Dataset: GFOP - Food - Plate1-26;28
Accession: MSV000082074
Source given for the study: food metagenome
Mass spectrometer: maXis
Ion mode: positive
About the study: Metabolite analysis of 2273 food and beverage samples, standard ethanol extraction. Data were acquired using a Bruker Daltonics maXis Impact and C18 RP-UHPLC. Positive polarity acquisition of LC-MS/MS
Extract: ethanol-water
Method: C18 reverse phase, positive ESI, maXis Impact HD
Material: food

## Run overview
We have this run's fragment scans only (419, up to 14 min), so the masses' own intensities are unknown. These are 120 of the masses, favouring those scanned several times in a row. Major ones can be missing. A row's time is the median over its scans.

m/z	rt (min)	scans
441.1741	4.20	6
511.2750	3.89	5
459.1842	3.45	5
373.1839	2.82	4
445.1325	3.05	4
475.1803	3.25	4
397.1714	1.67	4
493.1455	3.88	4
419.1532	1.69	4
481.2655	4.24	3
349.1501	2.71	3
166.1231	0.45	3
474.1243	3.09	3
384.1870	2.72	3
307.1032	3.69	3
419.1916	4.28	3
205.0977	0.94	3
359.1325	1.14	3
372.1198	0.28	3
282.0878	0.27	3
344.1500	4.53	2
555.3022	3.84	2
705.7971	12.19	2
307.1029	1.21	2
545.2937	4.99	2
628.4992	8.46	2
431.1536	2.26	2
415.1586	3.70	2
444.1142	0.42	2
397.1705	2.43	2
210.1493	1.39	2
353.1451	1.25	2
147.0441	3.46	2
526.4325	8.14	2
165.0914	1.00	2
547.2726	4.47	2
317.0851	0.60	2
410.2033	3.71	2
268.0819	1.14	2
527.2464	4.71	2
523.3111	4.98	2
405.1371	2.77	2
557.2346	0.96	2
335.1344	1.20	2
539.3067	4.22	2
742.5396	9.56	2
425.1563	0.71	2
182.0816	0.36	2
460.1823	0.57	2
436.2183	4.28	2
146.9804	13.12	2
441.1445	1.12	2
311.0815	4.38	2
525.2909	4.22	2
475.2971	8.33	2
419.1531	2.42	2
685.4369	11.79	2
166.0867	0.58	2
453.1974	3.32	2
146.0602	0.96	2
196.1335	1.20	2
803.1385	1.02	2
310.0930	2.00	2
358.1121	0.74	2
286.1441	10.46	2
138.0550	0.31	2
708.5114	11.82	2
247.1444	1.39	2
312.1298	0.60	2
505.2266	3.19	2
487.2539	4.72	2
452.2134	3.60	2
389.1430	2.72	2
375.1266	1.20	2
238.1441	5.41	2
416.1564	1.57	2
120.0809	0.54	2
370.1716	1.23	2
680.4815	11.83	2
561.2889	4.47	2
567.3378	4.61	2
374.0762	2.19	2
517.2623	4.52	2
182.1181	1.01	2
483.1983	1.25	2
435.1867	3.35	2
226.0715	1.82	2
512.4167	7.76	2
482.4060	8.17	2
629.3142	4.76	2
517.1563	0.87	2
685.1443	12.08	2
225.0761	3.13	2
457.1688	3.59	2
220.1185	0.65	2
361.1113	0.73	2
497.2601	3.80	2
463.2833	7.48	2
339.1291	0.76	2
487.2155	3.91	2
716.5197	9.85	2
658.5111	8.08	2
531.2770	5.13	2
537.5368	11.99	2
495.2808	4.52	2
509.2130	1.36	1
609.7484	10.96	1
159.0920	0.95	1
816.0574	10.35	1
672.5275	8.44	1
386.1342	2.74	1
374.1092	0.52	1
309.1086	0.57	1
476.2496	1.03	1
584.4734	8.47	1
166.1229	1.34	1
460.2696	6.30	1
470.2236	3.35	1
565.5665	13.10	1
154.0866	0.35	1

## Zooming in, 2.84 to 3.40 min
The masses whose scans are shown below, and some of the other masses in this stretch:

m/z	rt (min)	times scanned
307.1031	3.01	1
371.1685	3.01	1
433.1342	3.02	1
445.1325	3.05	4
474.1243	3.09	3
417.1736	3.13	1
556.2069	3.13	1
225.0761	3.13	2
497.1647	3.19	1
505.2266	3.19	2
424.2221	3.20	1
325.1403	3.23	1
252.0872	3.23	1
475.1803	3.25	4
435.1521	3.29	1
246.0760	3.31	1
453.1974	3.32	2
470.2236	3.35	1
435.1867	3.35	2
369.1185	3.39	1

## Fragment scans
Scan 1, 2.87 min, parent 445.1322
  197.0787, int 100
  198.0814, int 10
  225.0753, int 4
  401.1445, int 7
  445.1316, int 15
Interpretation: Best ion formula, uncertain: C17H26NaO12+.
Peaks:
  m/z 445.1316 C17H26NaO12+ precursor
  m/z 225.0753 C11H13O5+
  m/z 197.0787 C8H14NaO4+

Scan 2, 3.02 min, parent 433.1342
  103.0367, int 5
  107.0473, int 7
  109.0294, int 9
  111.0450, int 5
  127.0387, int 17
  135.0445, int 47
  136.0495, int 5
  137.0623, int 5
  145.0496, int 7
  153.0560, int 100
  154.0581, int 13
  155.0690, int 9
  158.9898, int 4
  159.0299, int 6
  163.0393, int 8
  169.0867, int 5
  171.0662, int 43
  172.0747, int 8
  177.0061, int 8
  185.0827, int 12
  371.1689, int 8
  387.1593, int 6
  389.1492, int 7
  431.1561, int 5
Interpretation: Fragments with one fitting formula: 145.0496 C6H9O4+, 127.0387 C6H7O3+. Formula: undetermined. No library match.

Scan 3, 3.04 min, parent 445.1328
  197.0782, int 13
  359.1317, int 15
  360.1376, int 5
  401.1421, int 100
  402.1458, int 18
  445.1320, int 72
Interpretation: Ion C17H26NaO12+, likely [M+Na]+ of C17H26O12; structure open.
Peaks:
  m/z 445.1320 C17H26NaO12+ precursor
  m/z 401.1421 C16H26NaO10+ (CO2 lost)
  m/z 359.1317 C14H24NaO9+ (C3H2O3 lost)
  m/z 197.0782 C8H14NaO4+

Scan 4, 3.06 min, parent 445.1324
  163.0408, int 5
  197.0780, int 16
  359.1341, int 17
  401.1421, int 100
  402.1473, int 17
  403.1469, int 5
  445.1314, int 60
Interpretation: Ion C17H26NaO12+, likely [M+Na]+ of C17H26O12; structure open.
Peaks:
  m/z 445.1314 C17H26NaO12+ precursor
  m/z 401.1421 C16H26NaO10+ (CO2 lost)
  m/z 359.1341 C16H23O9+ (CH3NaO3 lost)
  m/z 197.0780 C8H14NaO4+

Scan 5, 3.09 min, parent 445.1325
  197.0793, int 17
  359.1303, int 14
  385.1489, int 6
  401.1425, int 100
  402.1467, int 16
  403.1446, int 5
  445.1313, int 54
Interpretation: Ion C17H26NaO12+, likely [M+Na]+ of C17H26O12; structure open.
Peaks:
  m/z 445.1313 C17H26NaO12+ precursor
  m/z 401.1425 C16H26NaO10+ (CO2 lost)
  m/z 197.0793 C8H14NaO4+

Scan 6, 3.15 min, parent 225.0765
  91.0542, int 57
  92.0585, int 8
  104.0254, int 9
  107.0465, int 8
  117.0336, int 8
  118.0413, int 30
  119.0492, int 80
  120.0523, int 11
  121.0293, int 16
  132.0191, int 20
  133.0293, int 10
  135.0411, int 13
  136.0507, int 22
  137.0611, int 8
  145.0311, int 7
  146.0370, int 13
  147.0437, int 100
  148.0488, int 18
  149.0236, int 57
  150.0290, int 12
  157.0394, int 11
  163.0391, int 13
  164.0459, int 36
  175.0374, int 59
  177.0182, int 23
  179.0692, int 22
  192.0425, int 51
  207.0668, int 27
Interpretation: Likely Sinapic acid, COc1cc(C=CC(=O)O)cc(OC)c1O or a close isomer (C11H12O5, [M+H]+). Likely class: Cinnamic acids and derivatives.
Candidates for C11H12O5 [M+H]+, with the chance of each:
  Sinapic acid, COc1cc(C=CC(=O)O)cc(OC)c1O (0.48)
  3-(3-hydroxy-4,5-dimethoxyphenyl)prop-2-enoic acid, COc1cc(C=CC(=O)O)cc(O)c1OC (0.08)
  none of these (0.44)
Peaks:
  m/z 192.0425 C10H8O4+•
  m/z 177.0182 C9H5O4+
  m/z 163.0391 C9H7O3+ (C2H6O2 lost)
  m/z 149.0236 C8H5O3+ (C3H8O2 lost)
  m/z 147.0437 C9H7O2+ (C2H6O3 lost)
  m/z 146.0370 C9H6O2+•
  m/z 133.0293 C8H5O2+ (C3H8O3 lost)
  m/z 121.0293 C7H5O2+
  m/z 119.0492 C8H7O+
  m/z 118.0413 C8H6O+•
  m/z 117.0336 C8H5O+
  m/z 91.0542 C7H7+

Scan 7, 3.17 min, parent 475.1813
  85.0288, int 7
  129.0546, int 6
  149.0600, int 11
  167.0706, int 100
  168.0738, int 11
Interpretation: Ion formula C21H31O12+; adduct and structure open. Likely class: Organooxygen compounds.
Peaks:
  m/z 167.0706 C9H11O3+
  m/z 149.0600 C9H9O2+
  m/z 129.0546 C6H9O3+
  m/z 85.0288 C4H5O2+

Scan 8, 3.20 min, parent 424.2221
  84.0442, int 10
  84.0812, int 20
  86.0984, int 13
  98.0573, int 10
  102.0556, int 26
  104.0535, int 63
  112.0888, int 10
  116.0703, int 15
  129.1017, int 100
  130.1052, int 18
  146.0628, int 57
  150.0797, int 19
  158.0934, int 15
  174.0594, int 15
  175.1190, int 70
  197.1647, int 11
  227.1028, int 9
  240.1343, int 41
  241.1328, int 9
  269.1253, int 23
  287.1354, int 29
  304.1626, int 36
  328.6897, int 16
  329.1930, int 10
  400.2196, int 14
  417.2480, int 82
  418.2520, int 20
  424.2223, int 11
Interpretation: Fragments with one fitting formula: 116.0703 C5H10NO2+, 84.0812 C5H10N+, 84.0442 C4H6NO+. Commonly read as 84.0812 (lysine or pipecolate immonium), though other structures fit. Formula: undetermined. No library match.

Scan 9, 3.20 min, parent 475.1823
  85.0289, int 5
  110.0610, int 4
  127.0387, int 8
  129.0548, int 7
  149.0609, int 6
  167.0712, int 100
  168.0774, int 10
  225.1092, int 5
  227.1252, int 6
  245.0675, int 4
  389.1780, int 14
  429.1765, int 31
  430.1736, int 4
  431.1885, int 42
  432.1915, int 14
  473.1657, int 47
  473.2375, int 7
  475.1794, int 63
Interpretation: Ion formula C21H31O12+; adduct and structure open.
Peaks:
  m/z 475.1794 C21H31O12+ precursor
  m/z 429.1765 C20H29O10+ (CH2O2 lost)
  m/z 167.0712 C9H11O3+
  m/z 149.0609 C9H9O2+
  m/z 129.0548 C6H9O3+
  m/z 127.0387 C6H7O3+
  m/z 85.0289 C4H5O2+

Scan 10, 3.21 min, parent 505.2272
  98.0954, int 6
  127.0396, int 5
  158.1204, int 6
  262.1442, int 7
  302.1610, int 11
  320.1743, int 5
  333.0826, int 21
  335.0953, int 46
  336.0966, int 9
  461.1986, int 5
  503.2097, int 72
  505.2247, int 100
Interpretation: Ion C21H38NaO12+, likely [M+Na]+ of C21H38O12; structure open.

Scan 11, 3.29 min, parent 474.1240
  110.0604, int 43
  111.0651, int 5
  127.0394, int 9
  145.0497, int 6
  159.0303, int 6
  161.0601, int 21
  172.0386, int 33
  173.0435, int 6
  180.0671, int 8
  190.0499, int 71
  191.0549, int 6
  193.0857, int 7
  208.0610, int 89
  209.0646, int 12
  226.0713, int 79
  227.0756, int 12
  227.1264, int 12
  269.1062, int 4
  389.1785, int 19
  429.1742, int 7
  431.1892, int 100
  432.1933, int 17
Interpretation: Fragments with one fitting formula: 145.0497 C6H9O4+, 127.0394 C6H7O3+, 110.0604 C6H8NO+. Formula: undetermined. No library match.

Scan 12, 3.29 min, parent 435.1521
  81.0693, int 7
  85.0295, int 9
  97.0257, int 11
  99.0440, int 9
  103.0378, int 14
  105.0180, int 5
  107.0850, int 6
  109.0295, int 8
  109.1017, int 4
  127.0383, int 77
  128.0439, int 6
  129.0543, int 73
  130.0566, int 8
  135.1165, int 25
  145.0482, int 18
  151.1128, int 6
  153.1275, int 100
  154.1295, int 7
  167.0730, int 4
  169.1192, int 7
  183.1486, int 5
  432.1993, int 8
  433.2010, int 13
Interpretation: Fragments with one fitting formula: 153.1275 C10H17O+, 135.1165 C10H15+, 129.0543 C6H9O3+, 105.0180 C3H5O4+, 99.0440 C5H7O2+. Formula: undetermined. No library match.

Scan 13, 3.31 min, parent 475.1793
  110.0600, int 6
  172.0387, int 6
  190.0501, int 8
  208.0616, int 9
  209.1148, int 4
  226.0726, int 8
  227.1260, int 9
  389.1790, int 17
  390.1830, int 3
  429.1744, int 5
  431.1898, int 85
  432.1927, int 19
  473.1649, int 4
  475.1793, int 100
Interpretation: Ion C19H32NaO12+, likely [M+Na]+ of C19H32O12; structure open.
Peaks:
  m/z 475.1793 C19H32NaO12+ precursor
  m/z 431.1898 C18H32NaO10+ (CO2 lost)
  m/z 429.1744 C18H30NaO10+ (CH2O2 lost)
  m/z 389.1790 C16H30NaO9+ (C3H2O3 lost)
  m/z 227.1260 C10H20NaO4+
  m/z 209.1148 C10H18NaO3+

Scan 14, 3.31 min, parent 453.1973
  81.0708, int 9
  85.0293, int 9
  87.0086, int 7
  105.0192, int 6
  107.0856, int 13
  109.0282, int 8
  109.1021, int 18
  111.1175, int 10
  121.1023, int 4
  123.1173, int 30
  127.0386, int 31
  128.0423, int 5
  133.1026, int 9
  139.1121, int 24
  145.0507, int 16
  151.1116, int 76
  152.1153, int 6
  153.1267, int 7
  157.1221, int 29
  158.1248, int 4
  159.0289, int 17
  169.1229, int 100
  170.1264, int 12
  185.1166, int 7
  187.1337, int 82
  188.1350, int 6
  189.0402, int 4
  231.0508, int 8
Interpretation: Elutes with scan 13, and the two masses fit one molecule, C19H32O12, as [M+Na]+ there and [M+H]+ here. So this ion is probably C19H33O12+.
Peaks:
  m/z 231.0508 C9H11O7+
  m/z 189.0402 C7H9O6+
  m/z 187.1337 C10H19O3+
  m/z 185.1166 C10H17O3+
  m/z 169.1229 C10H17O2+
  m/z 159.0289 C6H7O5+
  m/z 157.1221 C9H17O2+
  m/z 153.1267 C10H17O+
  m/z 151.1116 C10H15O+
  m/z 145.0507 C6H9O4+
  m/z 139.1121 C9H15O+
  m/z 127.0386 C6H7O3+
  m/z 123.1173 C9H15+
  m/z 121.1023 C9H13+
  m/z 111.1175 C8H15+
  m/z 109.1021 C8H13+
  m/z 109.0282 C6H5O2+
  m/z 107.0856 C8H11+
  m/z 105.0192 C3H5O4+
  m/z 87.0086 C3H3O3+
  m/z 85.0293 C4H5O2+
  m/z 81.0708 C6H9+

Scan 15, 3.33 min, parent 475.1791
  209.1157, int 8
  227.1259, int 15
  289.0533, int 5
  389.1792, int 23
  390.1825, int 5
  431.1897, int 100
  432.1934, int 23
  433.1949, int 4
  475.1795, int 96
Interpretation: Ion C19H32NaO12+, likely [M+Na]+ of C19H32O12; structure open.
Peaks:
  m/z 475.1795 C19H32NaO12+ precursor
  m/z 431.1897 C18H32NaO10+ (CO2 lost)
  m/z 389.1792 C16H30NaO9+ (C3H2O3 lost)
  m/z 289.0533 C9H14NaO9+
  m/z 227.1259 C10H20NaO4+
  m/z 209.1157 C10H18NaO3+

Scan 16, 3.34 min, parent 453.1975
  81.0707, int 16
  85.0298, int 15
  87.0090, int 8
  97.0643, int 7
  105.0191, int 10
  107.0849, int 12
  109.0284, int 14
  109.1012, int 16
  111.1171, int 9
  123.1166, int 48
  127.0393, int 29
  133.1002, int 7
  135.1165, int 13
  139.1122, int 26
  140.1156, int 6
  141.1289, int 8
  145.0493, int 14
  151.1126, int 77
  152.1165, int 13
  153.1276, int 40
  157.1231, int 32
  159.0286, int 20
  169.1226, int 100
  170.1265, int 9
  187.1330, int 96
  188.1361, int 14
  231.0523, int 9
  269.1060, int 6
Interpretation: Appears at about the same time as scan 13, and the two masses fit one molecule, C19H32O12, as [M+Na]+ there and [M+H]+ here. The ion is then C19H33O12+.
Peaks:
  m/z 187.1330 C10H19O3+
  m/z 169.1226 C10H17O2+
  m/z 159.0286 C6H7O5+
  m/z 157.1231 C9H17O2+
  m/z 153.1276 C10H17O+
  m/z 151.1126 C10H15O+
  m/z 145.0493 C6H9O4+
  m/z 139.1122 C9H15O+
  m/z 135.1165 C10H15+
  m/z 127.0393 C6H7O3+
  m/z 123.1166 C9H15+
  m/z 111.1171 C8H15+
  m/z 109.1012 C8H13+
  m/z 109.0284 C6H5O2+
  m/z 107.0849 C8H11+
  m/z 105.0191 C3H5O4+
  m/z 97.0643 C6H9O+
  m/z 81.0707 C6H9+

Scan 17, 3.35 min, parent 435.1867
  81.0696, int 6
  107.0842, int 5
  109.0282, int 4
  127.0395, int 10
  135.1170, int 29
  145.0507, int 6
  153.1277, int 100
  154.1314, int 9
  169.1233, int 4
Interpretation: Best ion formula, uncertain: C19H31O11+. This ion alone may not settle the call.
Peaks:
  m/z 169.1233 C10H17O2+
  m/z 153.1277 C10H17O+
  m/z 135.1170 C10H15+
  m/z 127.0395 C6H7O3+
  m/z 109.0282 C6H5O2+
  m/z 81.0696 C6H9+

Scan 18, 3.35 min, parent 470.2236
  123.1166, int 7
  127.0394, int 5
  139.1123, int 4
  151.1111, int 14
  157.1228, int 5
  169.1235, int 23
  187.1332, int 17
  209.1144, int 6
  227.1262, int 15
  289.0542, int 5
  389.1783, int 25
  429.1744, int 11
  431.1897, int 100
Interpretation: Best ion formula, uncertain: C19H36NO12+. This ion alone may not settle the call. Much of the strong signal is not assigned to this ion.

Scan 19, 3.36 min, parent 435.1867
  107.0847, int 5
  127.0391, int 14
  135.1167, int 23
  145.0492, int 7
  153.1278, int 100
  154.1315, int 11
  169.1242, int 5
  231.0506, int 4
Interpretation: Best ion formula, uncertain: C19H31O11+. This ion alone may not settle the call.
Peaks:
  m/z 231.0506 C9H11O7+
  m/z 153.1278 C10H17O+
  m/z 145.0492 C6H9O4+
  m/z 135.1167 C10H15+
  m/z 127.0391 C6H7O3+
  m/z 107.0847 C8H11+

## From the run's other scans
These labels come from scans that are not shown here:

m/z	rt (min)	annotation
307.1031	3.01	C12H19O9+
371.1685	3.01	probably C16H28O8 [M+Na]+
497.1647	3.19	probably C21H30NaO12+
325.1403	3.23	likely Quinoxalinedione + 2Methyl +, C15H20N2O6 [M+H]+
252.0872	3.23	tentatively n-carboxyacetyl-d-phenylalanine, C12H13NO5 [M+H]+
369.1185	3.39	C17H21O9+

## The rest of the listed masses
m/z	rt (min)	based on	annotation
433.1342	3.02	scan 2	unknown
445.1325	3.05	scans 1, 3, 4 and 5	probably C17H26O12 [M+Na]+
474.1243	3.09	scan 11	unknown
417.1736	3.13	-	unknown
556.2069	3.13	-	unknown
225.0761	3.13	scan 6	likely Sinapic acid or an isomer, C11H12O5 [M+H]+
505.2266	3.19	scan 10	probably C21H38O12 [M+Na]+
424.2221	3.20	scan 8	unknown
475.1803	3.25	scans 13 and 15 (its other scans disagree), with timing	probably [M+Na]+ of the molecule that gives 453.1974 (C19H32O12)
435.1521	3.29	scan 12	unknown
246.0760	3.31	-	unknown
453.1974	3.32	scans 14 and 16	probably C19H32O12 [M+H]+
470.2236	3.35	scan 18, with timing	probably [M+NH4]+ of the molecule that gives 453.1974 (C19H32O12)
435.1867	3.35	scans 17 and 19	tentatively C19H31O11+

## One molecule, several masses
- At 3.32 min, 3 masses probably come from one molecule, C19H32O12: 453.1974 [M+H]+, 475.1803 [M+Na]+ and 470.2236 [M+NH4]+.